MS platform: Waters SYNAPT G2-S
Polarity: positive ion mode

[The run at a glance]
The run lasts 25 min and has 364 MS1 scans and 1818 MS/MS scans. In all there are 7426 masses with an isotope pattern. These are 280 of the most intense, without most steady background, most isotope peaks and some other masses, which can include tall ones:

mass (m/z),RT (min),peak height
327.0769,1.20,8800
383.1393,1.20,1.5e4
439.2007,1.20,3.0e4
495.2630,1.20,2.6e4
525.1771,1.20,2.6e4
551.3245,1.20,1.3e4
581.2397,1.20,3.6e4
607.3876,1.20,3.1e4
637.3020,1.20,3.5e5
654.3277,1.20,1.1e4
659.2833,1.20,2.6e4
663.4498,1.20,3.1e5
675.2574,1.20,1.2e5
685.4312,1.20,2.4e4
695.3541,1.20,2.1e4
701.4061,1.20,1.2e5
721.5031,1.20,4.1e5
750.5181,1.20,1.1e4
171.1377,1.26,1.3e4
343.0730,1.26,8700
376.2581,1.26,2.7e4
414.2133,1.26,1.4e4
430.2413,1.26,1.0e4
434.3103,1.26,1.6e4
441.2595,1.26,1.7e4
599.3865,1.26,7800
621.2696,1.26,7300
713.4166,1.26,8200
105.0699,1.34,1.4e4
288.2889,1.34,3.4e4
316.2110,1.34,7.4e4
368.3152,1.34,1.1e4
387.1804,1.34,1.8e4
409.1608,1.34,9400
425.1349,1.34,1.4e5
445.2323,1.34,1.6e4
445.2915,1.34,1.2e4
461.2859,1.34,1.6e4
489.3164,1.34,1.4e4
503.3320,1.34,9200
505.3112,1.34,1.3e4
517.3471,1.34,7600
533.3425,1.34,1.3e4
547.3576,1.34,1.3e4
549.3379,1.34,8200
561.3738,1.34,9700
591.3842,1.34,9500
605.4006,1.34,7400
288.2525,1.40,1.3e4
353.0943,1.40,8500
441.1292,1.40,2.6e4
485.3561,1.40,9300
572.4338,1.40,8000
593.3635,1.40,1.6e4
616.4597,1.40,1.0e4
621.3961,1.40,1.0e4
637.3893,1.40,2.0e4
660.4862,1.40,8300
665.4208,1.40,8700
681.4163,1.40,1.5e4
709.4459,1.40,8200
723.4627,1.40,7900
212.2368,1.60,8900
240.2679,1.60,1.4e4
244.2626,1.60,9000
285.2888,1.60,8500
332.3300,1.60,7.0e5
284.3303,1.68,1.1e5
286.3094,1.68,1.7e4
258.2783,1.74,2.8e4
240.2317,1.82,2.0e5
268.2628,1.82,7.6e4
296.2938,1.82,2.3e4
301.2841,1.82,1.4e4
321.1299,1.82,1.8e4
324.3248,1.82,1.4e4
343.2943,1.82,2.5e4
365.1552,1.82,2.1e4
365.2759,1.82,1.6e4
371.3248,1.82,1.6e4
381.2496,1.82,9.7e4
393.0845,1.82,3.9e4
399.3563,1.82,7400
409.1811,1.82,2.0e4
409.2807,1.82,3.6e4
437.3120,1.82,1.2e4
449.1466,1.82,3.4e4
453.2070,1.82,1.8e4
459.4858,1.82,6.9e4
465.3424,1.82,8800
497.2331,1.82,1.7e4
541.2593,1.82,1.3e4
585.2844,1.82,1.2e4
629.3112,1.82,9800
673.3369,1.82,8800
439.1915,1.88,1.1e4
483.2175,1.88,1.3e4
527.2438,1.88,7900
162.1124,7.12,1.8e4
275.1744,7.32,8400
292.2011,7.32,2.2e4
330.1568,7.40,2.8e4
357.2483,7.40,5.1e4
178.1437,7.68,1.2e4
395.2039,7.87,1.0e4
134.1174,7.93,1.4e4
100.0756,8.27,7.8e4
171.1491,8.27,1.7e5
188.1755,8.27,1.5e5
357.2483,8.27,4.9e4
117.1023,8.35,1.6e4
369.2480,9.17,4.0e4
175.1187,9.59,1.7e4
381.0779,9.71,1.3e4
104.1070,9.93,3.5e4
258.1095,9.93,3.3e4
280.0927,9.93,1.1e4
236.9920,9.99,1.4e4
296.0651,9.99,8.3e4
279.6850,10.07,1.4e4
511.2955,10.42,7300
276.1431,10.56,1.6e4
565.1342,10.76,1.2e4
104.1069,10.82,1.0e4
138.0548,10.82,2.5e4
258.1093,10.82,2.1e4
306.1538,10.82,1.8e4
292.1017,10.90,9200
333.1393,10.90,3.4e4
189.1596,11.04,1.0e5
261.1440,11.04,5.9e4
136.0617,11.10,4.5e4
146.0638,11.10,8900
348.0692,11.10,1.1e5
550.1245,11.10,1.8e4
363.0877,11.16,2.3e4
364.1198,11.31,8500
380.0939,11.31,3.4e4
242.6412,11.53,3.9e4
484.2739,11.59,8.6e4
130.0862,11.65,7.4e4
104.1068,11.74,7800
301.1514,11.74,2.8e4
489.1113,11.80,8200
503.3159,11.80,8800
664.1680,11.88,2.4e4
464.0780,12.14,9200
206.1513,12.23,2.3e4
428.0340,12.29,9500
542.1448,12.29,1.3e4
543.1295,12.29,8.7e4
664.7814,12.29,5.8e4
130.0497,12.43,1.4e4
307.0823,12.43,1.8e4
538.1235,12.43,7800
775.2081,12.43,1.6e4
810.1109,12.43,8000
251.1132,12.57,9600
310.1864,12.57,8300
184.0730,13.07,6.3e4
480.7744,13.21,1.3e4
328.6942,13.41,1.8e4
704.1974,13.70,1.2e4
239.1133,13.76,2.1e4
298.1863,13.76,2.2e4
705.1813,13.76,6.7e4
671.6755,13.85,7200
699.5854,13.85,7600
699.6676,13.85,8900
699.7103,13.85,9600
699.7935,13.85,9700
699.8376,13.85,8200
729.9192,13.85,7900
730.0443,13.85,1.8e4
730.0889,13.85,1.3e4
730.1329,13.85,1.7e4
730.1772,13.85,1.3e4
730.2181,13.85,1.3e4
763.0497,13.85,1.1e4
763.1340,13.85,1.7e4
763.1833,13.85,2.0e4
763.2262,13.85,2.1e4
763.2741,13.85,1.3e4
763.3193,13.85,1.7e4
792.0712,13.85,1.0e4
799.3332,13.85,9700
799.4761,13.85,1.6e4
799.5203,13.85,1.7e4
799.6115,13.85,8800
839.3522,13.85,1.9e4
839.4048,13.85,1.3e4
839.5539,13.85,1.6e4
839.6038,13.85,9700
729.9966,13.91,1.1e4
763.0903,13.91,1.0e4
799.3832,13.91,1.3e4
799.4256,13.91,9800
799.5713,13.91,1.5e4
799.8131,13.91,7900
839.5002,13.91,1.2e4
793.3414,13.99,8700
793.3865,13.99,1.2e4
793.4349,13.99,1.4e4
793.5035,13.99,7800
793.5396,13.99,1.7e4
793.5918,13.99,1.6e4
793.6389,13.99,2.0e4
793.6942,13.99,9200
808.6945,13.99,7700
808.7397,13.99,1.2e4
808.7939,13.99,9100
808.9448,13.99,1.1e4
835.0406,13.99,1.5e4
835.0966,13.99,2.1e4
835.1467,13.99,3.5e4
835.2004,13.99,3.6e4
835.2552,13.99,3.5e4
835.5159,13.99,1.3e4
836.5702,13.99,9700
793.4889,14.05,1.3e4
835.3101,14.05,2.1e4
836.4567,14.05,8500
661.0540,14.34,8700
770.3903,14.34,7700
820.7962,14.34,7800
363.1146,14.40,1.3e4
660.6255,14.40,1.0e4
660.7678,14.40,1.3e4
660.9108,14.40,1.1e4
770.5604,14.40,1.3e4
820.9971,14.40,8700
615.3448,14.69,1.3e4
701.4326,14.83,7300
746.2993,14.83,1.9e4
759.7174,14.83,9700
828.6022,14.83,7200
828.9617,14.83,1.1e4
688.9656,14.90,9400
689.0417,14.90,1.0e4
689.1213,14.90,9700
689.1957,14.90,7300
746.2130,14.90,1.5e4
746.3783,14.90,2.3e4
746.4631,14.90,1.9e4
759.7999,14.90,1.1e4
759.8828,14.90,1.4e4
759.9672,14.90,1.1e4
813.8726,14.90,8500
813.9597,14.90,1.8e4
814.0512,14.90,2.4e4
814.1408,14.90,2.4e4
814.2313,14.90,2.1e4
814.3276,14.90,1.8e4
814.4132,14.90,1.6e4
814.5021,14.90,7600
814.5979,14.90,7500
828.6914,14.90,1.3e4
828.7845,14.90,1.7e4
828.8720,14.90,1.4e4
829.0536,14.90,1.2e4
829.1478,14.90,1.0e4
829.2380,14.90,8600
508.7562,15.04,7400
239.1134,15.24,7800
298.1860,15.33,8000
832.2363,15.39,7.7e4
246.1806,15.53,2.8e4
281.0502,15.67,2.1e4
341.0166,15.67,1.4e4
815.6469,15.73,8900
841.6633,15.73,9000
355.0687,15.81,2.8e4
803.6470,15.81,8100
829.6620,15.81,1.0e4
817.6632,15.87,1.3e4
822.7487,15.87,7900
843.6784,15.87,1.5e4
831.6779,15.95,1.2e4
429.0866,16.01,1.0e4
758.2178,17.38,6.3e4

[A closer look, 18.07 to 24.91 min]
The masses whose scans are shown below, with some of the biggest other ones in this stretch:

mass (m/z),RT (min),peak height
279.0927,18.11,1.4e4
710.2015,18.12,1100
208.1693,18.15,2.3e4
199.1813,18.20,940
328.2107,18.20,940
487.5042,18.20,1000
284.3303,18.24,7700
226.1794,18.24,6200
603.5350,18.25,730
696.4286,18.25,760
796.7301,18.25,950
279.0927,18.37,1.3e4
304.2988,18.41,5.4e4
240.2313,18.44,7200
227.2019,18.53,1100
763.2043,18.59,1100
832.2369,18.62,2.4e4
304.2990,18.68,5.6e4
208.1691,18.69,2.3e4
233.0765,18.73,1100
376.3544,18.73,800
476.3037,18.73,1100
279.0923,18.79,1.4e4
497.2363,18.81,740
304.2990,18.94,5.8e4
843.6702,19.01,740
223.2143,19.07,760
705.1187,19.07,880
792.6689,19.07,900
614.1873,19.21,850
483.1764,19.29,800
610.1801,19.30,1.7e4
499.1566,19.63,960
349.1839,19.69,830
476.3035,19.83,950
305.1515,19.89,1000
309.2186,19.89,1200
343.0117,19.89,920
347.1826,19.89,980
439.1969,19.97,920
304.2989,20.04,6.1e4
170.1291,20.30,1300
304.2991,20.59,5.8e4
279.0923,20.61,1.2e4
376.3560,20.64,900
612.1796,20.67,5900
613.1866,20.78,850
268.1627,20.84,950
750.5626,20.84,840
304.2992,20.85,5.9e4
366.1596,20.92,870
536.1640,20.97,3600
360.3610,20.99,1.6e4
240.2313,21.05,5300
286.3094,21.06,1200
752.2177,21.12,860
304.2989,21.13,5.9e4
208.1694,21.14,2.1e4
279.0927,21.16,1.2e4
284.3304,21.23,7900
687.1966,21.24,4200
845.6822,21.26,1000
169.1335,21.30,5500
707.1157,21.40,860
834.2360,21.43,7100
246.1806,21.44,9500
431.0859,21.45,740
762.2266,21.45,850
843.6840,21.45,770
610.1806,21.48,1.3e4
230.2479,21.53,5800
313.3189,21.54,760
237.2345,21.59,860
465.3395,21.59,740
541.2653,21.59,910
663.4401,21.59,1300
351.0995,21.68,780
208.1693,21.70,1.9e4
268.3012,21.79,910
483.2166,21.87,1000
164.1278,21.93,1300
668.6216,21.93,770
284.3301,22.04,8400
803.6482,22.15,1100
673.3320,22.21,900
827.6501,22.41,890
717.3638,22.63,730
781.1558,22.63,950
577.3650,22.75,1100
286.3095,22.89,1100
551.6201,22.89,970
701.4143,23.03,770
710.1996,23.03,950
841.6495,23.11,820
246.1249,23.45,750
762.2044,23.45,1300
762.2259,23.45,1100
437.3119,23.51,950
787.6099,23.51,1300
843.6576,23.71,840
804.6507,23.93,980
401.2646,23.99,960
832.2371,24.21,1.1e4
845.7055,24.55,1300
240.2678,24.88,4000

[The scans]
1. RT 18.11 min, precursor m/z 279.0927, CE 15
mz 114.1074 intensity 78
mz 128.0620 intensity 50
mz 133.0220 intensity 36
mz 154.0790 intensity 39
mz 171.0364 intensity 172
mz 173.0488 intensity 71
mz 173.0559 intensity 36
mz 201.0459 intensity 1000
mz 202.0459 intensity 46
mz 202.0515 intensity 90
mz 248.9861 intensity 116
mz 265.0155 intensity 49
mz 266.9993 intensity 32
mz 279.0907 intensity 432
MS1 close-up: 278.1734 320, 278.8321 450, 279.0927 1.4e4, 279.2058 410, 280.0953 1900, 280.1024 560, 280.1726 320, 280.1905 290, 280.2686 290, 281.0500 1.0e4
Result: [M+H]+ of C18H15OP; a weak lead is Triphenylphosphine oxide, O=P(c1ccccc1)(c1ccccc1)c1ccccc1 or something close to it. Class: Benzene and substituted derivatives.
Annotated peaks: 279.0907 C18H16OP+ precursor; 201.0459 C12H10OP+ (loss of C6H6)
Ranked candidates for C18H15OP [M+H]+: Triphenylphosphine oxide, O=P(c1ccccc1)(c1ccccc1)c1ccccc1 0.36; 5-phenyl-8,9-dihydrobenzo[b]phosphindole 5-oxide, O=P1(c2ccccc2)C2=C(CCC=C2)c2ccccc21 0.07; 2-diphenylphosphanylphenol, Oc1ccccc1P(c1ccccc1)c1ccccc1 0.05; other 0.52

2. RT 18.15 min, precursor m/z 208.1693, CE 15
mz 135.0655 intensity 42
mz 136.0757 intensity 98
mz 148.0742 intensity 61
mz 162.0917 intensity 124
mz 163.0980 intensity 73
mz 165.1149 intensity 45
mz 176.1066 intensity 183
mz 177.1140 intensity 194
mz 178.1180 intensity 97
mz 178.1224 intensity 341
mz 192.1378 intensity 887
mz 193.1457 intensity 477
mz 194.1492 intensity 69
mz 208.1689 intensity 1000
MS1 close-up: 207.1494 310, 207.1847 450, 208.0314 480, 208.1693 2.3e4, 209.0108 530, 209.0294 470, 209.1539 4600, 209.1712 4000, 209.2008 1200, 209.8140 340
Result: Best ion formula, uncertain: C13H22NO+.
Annotated peaks: 208.1689 C13H22NO+ precursor; 193.1457 C12H19NO+•; 192.1378 C12H18NO+ (loss of CH4); 178.1224 C11H16NO+ (loss of C2H6); 136.0757 C8H10NO+ (loss of C5H12)
Ranked candidates for C13H21NO [M+H]+: CC(C)(C)c1ccc(O)c(C(C)(C)C)n1 (in silico) 0.13; other 0.87

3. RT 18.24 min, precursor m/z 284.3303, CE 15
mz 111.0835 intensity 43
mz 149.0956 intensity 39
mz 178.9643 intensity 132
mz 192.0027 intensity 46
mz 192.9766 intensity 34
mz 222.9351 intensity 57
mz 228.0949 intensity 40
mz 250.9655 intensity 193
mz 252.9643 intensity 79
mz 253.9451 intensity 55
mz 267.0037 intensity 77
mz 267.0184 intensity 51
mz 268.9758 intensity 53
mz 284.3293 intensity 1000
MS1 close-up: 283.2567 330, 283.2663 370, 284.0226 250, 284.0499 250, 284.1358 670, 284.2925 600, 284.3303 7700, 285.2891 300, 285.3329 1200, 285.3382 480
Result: No annotation.

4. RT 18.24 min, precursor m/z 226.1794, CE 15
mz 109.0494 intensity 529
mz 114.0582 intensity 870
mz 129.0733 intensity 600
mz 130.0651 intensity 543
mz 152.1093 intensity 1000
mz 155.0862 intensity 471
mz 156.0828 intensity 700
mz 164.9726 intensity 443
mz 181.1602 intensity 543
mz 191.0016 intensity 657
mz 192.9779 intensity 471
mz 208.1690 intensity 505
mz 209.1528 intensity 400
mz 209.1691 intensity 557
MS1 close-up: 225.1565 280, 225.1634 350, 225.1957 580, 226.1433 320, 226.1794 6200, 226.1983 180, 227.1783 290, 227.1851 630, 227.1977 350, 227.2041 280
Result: Best ion formula, uncertain: C13H24NO2+. Some main peaks are unassigned, so the spectrum may be mixed.

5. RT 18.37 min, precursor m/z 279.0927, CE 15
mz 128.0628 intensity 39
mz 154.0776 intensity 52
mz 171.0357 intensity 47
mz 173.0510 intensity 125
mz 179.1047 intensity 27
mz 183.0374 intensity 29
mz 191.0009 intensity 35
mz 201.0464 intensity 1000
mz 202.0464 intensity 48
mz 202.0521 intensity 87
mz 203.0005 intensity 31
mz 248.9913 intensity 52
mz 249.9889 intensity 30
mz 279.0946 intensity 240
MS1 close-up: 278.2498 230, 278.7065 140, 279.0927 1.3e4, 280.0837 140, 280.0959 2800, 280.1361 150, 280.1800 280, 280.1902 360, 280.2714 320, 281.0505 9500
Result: Tentatively Triphenylphosphine oxide, O=P(c1ccccc1)(c1ccccc1)c1ccccc1 (C18H15OP, [M+H]+). Class: Benzene and substituted derivatives. This scan alone may not settle the call.
Annotated peaks: 279.0946 C18H16OP+ precursor; 201.0464 C12H10OP+ (loss of C6H6)
Ranked candidates for C18H15OP [M+H]+: Triphenylphosphine oxide, O=P(c1ccccc1)(c1ccccc1)c1ccccc1 0.70; other 0.30

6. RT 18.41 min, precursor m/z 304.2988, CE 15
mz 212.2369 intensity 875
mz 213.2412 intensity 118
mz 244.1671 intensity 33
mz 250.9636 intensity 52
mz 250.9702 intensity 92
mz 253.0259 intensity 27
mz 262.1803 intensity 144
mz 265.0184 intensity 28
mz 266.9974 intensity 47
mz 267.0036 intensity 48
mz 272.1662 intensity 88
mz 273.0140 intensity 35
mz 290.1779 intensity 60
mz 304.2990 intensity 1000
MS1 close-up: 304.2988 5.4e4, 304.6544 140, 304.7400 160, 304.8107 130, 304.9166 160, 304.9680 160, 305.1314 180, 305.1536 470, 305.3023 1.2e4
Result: [M]+ of C21H38N; a weak lead is Benzododecinium, CCCCCCCCCCCC[N+](C)(C)Cc1ccccc1 or something close to it. Class: Benzene and substituted derivatives. This scan alone may not settle the call.
Annotated peaks: 304.2990 C21H38N+ precursor; 212.2369 C14H30N+ (loss of C7H8)

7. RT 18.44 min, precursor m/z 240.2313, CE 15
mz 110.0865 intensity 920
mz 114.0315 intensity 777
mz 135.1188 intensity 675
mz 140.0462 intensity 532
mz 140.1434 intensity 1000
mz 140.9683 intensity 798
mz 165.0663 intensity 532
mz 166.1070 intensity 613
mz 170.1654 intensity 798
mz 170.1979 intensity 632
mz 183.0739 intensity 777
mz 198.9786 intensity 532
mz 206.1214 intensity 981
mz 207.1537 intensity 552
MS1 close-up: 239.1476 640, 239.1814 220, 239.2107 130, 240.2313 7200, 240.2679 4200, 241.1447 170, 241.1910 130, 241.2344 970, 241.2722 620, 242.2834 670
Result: Best ion formula, uncertain: C15H30NO+.

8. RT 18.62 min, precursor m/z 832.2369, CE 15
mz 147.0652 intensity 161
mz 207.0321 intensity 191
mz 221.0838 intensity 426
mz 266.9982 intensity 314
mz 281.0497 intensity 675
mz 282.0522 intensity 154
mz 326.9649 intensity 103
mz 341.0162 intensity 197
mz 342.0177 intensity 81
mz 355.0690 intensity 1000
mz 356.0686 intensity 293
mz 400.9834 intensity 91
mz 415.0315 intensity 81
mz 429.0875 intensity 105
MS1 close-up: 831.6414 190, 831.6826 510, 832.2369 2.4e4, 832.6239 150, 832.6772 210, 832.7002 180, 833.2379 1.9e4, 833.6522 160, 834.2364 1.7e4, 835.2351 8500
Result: Small ions: 147.0652 C6H11O4+.

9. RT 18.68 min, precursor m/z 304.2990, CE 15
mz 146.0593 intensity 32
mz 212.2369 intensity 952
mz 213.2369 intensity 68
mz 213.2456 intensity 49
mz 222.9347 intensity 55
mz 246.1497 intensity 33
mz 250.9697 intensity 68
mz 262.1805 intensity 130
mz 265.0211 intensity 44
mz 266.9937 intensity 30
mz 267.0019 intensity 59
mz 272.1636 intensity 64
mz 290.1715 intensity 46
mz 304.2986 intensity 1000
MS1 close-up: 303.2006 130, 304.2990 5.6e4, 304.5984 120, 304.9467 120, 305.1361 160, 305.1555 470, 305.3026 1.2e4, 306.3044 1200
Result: Benzododecinium, CCCCCCCCCCCC[N+](C)(C)Cc1ccccc1 or a close isomer (C21H38N, [M]+). Class: Benzene and substituted derivatives.
Annotated peaks: 304.2986 C21H38N+ precursor; 212.2369 C14H30N+ (loss of C7H8)

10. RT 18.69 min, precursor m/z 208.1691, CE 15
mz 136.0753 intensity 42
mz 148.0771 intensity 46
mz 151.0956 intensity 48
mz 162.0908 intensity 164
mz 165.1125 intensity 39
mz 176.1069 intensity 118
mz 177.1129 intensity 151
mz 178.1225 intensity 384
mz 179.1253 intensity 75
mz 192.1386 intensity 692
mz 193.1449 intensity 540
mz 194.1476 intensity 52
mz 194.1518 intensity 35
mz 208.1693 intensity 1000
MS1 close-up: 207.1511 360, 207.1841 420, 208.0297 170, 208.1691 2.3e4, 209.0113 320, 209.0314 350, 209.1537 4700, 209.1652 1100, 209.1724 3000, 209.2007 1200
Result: Best ion formula, uncertain: C13H22NO+. Another ion of the same compound would help confirm this.
Annotated peaks: 208.1693 C13H22NO+ precursor; 192.1386 C12H18NO+ (loss of CH4); 178.1225 C11H16NO+ (loss of C2H6); 136.0753 C8H10NO+ (loss of C5H12)

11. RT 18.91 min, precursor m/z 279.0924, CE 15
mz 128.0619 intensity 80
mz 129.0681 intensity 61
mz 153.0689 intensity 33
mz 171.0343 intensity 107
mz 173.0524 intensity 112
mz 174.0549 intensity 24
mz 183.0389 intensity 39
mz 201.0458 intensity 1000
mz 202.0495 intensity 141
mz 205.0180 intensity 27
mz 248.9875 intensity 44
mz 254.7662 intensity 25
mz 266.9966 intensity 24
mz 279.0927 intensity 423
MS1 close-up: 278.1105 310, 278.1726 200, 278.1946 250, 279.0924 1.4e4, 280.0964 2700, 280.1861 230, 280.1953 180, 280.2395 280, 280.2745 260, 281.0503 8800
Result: Tentatively Triphenylphosphine oxide, O=P(c1ccccc1)(c1ccccc1)c1ccccc1 (C18H15OP, [M+H]+). Class: Benzene and substituted derivatives. This scan alone may not settle the call.
Annotated peaks: 279.0927 C18H16OP+ precursor; 201.0458 C12H10OP+ (loss of C6H6)
Ranked candidates for C18H15OP [M+H]+: Triphenylphosphine oxide, O=P(c1ccccc1)(c1ccccc1)c1ccccc1 0.58; 2-diphenylphosphanylphenol, Oc1ccccc1P(c1ccccc1)c1ccccc1 0.04; other 0.38

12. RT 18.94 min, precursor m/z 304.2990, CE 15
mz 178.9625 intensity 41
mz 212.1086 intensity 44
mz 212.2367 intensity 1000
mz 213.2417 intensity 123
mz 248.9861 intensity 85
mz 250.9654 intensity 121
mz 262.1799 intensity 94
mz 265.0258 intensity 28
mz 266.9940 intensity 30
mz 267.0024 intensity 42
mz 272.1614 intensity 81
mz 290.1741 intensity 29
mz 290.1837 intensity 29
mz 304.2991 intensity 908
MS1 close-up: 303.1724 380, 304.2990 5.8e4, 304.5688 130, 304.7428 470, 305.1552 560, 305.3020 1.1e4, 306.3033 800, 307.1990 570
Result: [M]+ of C21H38N; a weak lead is Benzododecinium, CCCCCCCCCCCC[N+](C)(C)Cc1ccccc1 or something close to it. Class: Benzene and substituted derivatives. This scan alone may not settle the call.
Annotated peaks: 304.2991 C21H38N+ precursor; 212.2367 C14H30N+ (loss of C7H8)

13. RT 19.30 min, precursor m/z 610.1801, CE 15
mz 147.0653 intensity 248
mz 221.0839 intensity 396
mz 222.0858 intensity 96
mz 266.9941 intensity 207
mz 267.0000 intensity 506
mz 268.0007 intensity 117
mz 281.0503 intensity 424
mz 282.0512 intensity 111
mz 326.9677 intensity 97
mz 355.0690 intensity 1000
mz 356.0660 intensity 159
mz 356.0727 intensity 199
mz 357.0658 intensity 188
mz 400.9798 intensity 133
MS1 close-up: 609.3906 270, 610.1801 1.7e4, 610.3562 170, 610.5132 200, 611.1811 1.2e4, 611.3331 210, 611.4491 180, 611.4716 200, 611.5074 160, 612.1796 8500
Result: Small ions: 147.0653 C6H11O4+.

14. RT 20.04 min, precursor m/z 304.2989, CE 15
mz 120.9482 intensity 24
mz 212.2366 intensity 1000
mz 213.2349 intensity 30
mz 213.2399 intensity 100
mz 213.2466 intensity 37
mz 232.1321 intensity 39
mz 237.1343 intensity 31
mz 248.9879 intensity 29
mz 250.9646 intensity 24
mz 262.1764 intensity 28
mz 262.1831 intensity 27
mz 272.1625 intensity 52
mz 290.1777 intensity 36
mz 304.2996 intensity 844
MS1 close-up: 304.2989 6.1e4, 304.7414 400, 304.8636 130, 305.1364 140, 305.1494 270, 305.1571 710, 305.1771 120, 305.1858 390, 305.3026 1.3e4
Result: Benzododecinium, CCCCCCCCCCCC[N+](C)(C)Cc1ccccc1 or a close isomer (C21H38N, [M]+). Class: Benzene and substituted derivatives.
Annotated peaks: 304.2996 C21H38N+ precursor; 212.2366 C14H30N+ (loss of C7H8)

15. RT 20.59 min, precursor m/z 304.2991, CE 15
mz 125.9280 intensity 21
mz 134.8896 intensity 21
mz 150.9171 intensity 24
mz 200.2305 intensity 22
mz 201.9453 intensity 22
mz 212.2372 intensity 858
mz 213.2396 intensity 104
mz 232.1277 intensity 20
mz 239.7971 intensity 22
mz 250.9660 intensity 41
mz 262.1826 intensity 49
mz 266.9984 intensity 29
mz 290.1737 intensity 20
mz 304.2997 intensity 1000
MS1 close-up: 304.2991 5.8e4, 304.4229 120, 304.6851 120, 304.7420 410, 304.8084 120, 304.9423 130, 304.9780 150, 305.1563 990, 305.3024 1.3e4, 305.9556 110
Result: Benzododecinium, CCCCCCCCCCCC[N+](C)(C)Cc1ccccc1 or a close isomer (C21H38N, [M]+). Class: Benzene and substituted derivatives.
Annotated peaks: 304.2997 C21H38N+ precursor; 212.2372 C14H30N+ (loss of C7H8)

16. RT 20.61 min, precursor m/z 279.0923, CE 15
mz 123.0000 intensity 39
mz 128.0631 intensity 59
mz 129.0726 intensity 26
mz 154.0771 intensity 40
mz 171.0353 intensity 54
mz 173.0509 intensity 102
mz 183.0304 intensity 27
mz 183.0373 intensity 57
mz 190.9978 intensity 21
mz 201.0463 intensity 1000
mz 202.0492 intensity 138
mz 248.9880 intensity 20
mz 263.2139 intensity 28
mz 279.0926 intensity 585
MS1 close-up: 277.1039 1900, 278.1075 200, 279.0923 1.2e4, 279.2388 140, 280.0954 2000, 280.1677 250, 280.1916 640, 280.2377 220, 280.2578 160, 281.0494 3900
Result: Tentatively Triphenylphosphine oxide, O=P(c1ccccc1)(c1ccccc1)c1ccccc1 (C18H15OP, [M+H]+). Class: Benzene and substituted derivatives. This scan alone may not settle the call.
Annotated peaks: 279.0926 C18H16OP+ precursor; 201.0463 C12H10OP+ (loss of C6H6)
Ranked candidates for C18H15OP [M+H]+: Triphenylphosphine oxide, O=P(c1ccccc1)(c1ccccc1)c1ccccc1 0.70; other 0.30

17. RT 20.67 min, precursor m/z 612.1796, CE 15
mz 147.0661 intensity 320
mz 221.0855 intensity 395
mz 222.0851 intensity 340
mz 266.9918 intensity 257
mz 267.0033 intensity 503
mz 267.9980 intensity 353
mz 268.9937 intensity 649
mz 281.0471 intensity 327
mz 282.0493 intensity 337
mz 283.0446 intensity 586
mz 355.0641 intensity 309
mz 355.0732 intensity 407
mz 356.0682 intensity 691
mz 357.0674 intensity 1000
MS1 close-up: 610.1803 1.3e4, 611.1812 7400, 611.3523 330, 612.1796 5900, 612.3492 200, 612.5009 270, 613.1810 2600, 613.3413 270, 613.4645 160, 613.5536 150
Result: Reads as siloxane background ion. This scan alone may not settle the call.

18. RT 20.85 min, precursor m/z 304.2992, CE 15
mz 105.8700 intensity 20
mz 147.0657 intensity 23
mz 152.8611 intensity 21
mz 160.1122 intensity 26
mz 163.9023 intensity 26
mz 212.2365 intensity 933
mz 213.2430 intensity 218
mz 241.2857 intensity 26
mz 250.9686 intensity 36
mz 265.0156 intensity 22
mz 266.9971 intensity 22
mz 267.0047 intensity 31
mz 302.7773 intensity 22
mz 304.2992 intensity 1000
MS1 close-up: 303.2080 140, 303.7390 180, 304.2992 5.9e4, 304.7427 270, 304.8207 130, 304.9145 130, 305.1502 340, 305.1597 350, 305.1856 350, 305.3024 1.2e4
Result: [M]+ of C21H38N; a weak lead is Benzododecinium, CCCCCCCCCCCC[N+](C)(C)Cc1ccccc1 or something close to it. Class: Benzene and substituted derivatives.
Annotated peaks: 304.2992 C21H38N+ precursor; 212.2365 C14H30N+ (loss of C7H8)

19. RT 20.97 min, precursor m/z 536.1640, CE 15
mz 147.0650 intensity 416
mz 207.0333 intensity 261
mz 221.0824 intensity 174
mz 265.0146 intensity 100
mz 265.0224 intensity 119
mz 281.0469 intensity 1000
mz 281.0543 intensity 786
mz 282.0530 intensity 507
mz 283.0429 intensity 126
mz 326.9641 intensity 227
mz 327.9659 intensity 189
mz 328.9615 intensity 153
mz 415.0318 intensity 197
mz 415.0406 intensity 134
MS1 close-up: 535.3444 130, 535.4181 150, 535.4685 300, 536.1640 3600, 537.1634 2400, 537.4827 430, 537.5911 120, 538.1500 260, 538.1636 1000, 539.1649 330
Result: Reads as siloxane background ion. This scan alone may not settle the call.

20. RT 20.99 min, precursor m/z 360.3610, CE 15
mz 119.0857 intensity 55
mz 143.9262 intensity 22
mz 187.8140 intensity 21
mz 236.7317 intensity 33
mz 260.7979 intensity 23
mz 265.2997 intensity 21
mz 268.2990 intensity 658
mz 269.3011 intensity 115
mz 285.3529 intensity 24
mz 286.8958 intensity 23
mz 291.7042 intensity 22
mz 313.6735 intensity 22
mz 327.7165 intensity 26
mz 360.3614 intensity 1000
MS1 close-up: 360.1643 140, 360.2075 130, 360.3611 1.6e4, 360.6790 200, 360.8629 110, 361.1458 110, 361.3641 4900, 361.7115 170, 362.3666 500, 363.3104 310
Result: [M]+ of C25H46N; a weak lead is Cetalkonium, CCCCCCCCCCCCCCCC[N+](C)(C)Cc1ccccc1 or something close to it. Class: Benzene and substituted derivatives.
Annotated peaks: 360.3614 C25H46N+ precursor; 268.2990 C18H38N+ (loss of C7H8); 119.0857 C9H11+

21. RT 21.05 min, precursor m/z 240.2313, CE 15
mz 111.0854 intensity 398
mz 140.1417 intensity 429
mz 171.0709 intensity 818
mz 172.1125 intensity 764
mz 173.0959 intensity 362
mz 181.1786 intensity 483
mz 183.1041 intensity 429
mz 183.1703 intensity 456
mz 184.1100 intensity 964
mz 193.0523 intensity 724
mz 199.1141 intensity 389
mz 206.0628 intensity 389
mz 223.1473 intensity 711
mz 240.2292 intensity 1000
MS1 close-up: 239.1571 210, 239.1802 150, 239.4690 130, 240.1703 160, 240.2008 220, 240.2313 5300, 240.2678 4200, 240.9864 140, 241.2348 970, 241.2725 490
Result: The ion is C15H30NO+. This scan alone may not settle the call. Some main peaks are unassigned, so the spectrum may be mixed. The spectrum may be mixed.

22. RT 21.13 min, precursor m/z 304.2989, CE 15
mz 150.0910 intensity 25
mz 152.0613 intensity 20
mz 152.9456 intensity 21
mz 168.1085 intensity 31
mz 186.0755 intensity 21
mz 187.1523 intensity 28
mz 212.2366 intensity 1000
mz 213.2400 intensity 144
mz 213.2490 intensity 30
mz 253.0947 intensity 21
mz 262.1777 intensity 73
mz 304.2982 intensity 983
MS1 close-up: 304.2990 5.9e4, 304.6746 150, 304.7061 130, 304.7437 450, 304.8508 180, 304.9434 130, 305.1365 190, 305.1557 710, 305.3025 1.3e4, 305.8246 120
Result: Benzododecinium, CCCCCCCCCCCC[N+](C)(C)Cc1ccccc1 or a close isomer (C21H38N, [M]+). Class: Benzene and substituted derivatives.
Annotated peaks: 304.2982 C21H38N+ precursor; 212.2366 C14H30N+ (loss of C7H8)

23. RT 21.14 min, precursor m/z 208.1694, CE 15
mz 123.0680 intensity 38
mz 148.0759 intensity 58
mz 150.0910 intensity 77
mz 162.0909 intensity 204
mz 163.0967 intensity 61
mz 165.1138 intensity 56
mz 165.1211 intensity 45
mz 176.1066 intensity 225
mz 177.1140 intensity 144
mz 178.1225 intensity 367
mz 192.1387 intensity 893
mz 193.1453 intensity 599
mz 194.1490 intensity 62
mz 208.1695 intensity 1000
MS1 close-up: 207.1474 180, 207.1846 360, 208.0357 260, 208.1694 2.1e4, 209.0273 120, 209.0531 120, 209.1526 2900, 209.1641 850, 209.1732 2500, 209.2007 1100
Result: Best ion formula, uncertain: C13H22NO+.
Annotated peaks: 208.1695 C13H22NO+ precursor; 193.1453 C12H19NO+•; 192.1387 C12H18NO+ (loss of CH4); 178.1225 C11H16NO+ (loss of C2H6); 150.0910 C9H12NO+ (loss of C4H10)
Ranked candidates for C13H21NO [M+H]+: CC(C)(C)c1ccc(O)c(C(C)(C)C)n1 (in silico) 0.13; other 0.87

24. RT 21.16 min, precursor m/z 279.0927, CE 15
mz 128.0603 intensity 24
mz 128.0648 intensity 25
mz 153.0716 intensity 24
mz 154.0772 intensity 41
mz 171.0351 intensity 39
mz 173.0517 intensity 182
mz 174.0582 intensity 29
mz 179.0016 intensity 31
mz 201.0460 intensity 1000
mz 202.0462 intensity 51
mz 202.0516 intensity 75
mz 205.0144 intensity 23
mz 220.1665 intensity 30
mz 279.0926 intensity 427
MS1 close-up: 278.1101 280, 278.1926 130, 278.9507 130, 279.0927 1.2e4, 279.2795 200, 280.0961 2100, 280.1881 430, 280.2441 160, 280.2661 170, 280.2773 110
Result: Tentatively Triphenylphosphine oxide, O=P(c1ccccc1)(c1ccccc1)c1ccccc1 (C18H15OP, [M+H]+). Class: Benzene and substituted derivatives. This scan alone may not settle the call.
Annotated peaks: 279.0926 C18H16OP+ precursor; 201.0460 C12H10OP+ (loss of C6H6)
Ranked candidates for C18H15OP [M+H]+: Triphenylphosphine oxide, O=P(c1ccccc1)(c1ccccc1)c1ccccc1 0.70; other 0.30

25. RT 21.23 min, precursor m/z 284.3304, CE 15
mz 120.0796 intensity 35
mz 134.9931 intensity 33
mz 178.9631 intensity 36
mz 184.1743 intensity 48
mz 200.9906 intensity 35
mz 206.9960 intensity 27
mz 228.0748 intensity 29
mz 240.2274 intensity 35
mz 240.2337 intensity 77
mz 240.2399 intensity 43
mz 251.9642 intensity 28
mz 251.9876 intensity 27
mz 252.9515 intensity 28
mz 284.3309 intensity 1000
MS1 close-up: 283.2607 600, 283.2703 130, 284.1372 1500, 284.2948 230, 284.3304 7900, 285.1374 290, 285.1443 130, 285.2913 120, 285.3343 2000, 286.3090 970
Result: Unassigned.

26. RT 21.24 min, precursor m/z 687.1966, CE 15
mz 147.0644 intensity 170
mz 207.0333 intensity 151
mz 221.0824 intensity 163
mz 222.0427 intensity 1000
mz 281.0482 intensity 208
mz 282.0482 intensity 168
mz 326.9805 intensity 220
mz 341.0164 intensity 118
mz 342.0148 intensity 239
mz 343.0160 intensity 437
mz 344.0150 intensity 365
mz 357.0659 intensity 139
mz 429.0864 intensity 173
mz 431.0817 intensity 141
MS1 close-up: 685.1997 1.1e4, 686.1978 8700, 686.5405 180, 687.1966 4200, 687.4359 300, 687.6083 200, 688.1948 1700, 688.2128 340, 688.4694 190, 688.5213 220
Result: Reads as siloxane background ion. This scan alone may not settle the call.

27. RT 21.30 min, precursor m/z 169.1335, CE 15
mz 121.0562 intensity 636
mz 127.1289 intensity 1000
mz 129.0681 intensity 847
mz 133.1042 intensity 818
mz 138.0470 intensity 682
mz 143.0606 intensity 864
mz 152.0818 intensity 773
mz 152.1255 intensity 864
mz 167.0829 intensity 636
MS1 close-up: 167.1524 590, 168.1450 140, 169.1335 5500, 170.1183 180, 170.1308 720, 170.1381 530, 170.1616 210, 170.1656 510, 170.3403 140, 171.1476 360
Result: Best ion formula, uncertain: C9H17N2O+. This scan alone may not settle the call. Some main peaks are unassigned, so the spectrum may be mixed.

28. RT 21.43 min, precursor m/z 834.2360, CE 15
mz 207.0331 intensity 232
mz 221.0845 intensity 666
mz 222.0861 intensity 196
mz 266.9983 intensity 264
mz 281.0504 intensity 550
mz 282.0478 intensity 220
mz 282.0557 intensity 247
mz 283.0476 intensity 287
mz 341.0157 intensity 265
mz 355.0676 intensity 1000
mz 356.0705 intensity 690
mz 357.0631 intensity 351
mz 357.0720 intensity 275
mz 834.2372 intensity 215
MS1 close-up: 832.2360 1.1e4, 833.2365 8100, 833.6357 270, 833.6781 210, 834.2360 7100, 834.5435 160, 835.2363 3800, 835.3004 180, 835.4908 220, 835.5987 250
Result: No confident match or formula.

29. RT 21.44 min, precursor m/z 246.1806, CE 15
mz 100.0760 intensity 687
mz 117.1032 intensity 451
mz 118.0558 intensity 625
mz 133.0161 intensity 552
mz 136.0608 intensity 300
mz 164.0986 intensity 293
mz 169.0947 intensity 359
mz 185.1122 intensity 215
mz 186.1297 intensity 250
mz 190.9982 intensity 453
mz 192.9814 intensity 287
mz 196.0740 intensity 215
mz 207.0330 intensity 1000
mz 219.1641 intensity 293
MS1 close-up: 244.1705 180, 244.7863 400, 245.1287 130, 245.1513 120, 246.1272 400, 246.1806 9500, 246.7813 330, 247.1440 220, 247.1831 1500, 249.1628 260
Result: Small ions: 100.0760 C5H10NO+.

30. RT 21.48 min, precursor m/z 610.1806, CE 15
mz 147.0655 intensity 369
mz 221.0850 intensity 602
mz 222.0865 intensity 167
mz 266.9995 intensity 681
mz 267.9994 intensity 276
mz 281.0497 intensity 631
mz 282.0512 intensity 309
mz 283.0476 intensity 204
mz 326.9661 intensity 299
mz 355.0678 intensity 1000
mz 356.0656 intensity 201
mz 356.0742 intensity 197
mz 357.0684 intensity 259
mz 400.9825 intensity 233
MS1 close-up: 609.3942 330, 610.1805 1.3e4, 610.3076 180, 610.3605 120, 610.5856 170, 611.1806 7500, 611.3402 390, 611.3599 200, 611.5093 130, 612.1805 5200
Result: Small ions: 147.0655 C6H11O4+.

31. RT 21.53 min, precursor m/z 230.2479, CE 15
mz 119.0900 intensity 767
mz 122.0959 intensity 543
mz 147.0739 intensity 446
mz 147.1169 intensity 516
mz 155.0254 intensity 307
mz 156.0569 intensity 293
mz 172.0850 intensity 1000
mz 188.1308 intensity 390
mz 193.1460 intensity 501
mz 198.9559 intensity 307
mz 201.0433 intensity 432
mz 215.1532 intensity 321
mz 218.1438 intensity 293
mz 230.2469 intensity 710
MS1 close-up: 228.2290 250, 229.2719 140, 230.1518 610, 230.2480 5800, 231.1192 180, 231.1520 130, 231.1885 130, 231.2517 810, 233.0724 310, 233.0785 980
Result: Best ion formula, uncertain: C14H32NO+. This scan alone may not settle the call. Some main peaks are unassigned, so the spectrum may be mixed.

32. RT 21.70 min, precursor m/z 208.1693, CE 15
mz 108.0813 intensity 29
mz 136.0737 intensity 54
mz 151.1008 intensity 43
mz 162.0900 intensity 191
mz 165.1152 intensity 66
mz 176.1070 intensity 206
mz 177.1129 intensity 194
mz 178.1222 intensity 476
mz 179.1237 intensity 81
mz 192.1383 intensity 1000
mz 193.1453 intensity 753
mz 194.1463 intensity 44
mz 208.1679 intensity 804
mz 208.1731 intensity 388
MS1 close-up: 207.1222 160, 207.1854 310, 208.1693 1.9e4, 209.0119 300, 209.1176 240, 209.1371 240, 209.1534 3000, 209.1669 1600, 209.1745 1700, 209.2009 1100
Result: Best ion formula, uncertain: C13H22NO+.
Annotated peaks: 208.1679 C13H22NO+ precursor; 193.1453 C12H19NO+•; 192.1383 C12H18NO+ (loss of CH4); 178.1222 C11H16NO+ (loss of C2H6)
Ranked candidates for C13H21NO [M+H]+: CC(C)(C)c1ccc(O)c(C(C)(C)C)n1 (in silico) 0.13; other 0.87

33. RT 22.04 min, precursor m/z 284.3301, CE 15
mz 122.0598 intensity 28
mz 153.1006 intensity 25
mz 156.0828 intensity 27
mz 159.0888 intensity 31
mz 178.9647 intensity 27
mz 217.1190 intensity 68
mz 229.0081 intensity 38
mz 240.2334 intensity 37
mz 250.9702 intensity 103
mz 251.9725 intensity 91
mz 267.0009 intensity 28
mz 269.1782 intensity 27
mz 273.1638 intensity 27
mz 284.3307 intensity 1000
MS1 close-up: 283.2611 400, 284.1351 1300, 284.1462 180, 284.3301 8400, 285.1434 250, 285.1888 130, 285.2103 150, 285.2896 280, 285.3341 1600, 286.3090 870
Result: Best ion formula, uncertain: C19H42N+. This scan alone may not settle the call.

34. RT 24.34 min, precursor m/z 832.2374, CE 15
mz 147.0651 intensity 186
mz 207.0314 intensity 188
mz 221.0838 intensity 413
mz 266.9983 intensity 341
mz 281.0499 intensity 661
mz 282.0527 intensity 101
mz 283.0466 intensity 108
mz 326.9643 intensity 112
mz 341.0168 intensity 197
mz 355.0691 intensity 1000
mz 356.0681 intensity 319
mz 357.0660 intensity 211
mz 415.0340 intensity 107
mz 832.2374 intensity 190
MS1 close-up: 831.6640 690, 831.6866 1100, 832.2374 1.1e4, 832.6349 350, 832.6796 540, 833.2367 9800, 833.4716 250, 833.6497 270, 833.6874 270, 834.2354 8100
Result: Small ions: 147.0651 C6H11O4+.

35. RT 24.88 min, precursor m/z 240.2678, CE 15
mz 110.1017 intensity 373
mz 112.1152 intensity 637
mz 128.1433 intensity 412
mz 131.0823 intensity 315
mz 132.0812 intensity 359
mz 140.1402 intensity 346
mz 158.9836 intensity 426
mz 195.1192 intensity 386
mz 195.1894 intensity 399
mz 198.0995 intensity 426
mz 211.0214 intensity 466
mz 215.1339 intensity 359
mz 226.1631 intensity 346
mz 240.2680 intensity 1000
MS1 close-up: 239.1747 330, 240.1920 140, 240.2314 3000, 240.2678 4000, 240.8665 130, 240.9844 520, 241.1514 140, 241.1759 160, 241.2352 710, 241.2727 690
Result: Best ion formula, uncertain: C16H34N+. Possibly formed in the source. Some main peaks are unassigned, so the spectrum may be mixed. The spectrum may be mixed.

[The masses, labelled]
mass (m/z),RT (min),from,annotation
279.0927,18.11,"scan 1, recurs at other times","tentatively Triphenylphosphine oxide or an isomer, C18H15OP [M+H]+, usually a lab contaminant (perhaps background, or a peak's tail)"
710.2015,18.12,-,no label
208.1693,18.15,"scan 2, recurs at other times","tentatively C13H22NO+ (perhaps background, or a peak's tail)"
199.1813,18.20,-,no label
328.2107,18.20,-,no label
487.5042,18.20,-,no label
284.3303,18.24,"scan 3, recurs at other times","no label (perhaps background, or a peak's tail)"
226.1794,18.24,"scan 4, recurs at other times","tentatively C13H24NO2+ (the spectrum may be mixed) (perhaps background, or a peak's tail)"
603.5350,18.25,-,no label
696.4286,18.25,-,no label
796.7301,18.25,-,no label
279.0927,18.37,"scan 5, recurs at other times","tentatively Triphenylphosphine oxide, C18H15OP [M+H]+, usually a lab contaminant (perhaps background, or a peak's tail)"
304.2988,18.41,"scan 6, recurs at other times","tentatively Benzododecinium or an isomer, C21H38N [M]+, usually a lab contaminant (perhaps background, or a peak's tail)"
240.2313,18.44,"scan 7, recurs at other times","tentatively C15H30NO+ (perhaps background, or a peak's tail)"
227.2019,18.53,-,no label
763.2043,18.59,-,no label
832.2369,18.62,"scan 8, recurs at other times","no label (perhaps background, or a peak's tail)"
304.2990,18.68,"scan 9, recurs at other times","Benzododecinium or an isomer, C21H38N [M]+, usually a lab contaminant (perhaps background, or a peak's tail)"
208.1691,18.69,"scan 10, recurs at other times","tentatively C13H22NO+ (perhaps background, or a peak's tail)"
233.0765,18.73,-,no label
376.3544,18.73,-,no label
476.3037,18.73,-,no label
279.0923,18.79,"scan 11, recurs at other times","tentatively Triphenylphosphine oxide, C18H15OP [M+H]+, usually a lab contaminant (perhaps background, or a peak's tail)"
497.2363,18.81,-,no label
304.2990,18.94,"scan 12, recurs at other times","tentatively Benzododecinium or an isomer, C21H38N [M]+, usually a lab contaminant (perhaps background, or a peak's tail)"
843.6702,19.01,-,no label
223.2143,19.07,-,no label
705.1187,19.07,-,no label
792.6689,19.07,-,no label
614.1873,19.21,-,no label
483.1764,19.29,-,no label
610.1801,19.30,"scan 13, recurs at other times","no label (perhaps background, or a peak's tail)"
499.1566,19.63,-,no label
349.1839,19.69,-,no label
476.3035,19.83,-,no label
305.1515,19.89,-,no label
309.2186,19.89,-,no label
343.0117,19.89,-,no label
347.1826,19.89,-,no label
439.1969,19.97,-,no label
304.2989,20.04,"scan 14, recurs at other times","Benzododecinium or an isomer, C21H38N [M]+, usually a lab contaminant (perhaps background, or a peak's tail)"
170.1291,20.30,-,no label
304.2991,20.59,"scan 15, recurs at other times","Benzododecinium or an isomer, C21H38N [M]+, usually a lab contaminant (perhaps background, or a peak's tail)"
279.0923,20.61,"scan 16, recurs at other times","tentatively Triphenylphosphine oxide, C18H15OP [M+H]+, usually a lab contaminant (perhaps background, or a peak's tail)"
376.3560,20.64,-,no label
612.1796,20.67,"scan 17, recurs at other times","probably a siloxane background ion (perhaps background, or a peak's tail)"
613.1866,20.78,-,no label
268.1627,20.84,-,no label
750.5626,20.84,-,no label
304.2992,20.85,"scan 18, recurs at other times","tentatively Benzododecinium or an isomer, C21H38N [M]+, usually a lab contaminant (perhaps background, or a peak's tail)"
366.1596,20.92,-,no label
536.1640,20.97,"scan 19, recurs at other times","probably a siloxane background ion (perhaps background, or a peak's tail)"
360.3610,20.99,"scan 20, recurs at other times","tentatively Cetalkonium or an isomer, C25H46N [M]+, usually a lab contaminant (perhaps background, or a peak's tail)"
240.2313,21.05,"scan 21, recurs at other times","probably C15H30NO+ (the spectrum may be mixed) (perhaps background, or a peak's tail)"
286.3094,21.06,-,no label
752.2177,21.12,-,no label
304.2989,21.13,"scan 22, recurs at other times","Benzododecinium or an isomer, C21H38N [M]+, usually a lab contaminant (perhaps background, or a peak's tail)"
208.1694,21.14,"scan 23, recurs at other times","tentatively C13H22NO+ (perhaps background, or a peak's tail)"
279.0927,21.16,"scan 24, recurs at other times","tentatively Triphenylphosphine oxide, C18H15OP [M+H]+, usually a lab contaminant (perhaps background, or a peak's tail)"
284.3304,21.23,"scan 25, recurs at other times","no label (perhaps background, or a peak's tail)"
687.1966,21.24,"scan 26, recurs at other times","probably a siloxane background ion (perhaps background, or a peak's tail)"
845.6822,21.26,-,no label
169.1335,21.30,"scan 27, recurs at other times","tentatively C9H17N2O+ (the spectrum may be mixed) (perhaps background, or a peak's tail)"
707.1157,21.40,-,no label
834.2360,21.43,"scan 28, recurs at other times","no label (perhaps background, or a peak's tail)"
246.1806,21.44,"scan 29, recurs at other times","no label (perhaps background, or a peak's tail)"
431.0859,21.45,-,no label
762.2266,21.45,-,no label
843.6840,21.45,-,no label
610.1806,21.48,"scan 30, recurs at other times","no label (perhaps background, or a peak's tail)"
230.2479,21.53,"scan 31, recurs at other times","tentatively C14H32NO+ (the spectrum may be mixed) (perhaps background, or a peak's tail)"
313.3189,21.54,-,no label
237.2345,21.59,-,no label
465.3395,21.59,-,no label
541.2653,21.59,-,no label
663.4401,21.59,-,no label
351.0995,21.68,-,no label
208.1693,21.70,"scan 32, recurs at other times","tentatively C13H22NO+ (perhaps background, or a peak's tail)"
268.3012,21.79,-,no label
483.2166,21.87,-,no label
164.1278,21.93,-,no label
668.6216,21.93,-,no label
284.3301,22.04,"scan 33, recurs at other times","tentatively C19H42N+ (perhaps background, or a peak's tail)"
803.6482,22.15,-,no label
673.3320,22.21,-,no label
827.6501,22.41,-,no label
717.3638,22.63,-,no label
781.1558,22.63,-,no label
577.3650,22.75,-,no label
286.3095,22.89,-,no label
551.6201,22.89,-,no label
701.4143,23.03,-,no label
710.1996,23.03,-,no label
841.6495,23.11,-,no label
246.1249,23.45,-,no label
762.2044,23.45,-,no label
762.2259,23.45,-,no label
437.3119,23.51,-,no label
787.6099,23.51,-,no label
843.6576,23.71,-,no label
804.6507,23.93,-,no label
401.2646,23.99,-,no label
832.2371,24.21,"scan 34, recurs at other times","no label (perhaps background, or a peak's tail)"
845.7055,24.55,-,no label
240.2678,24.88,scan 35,tentatively C16H34N+ (the spectrum may be mixed)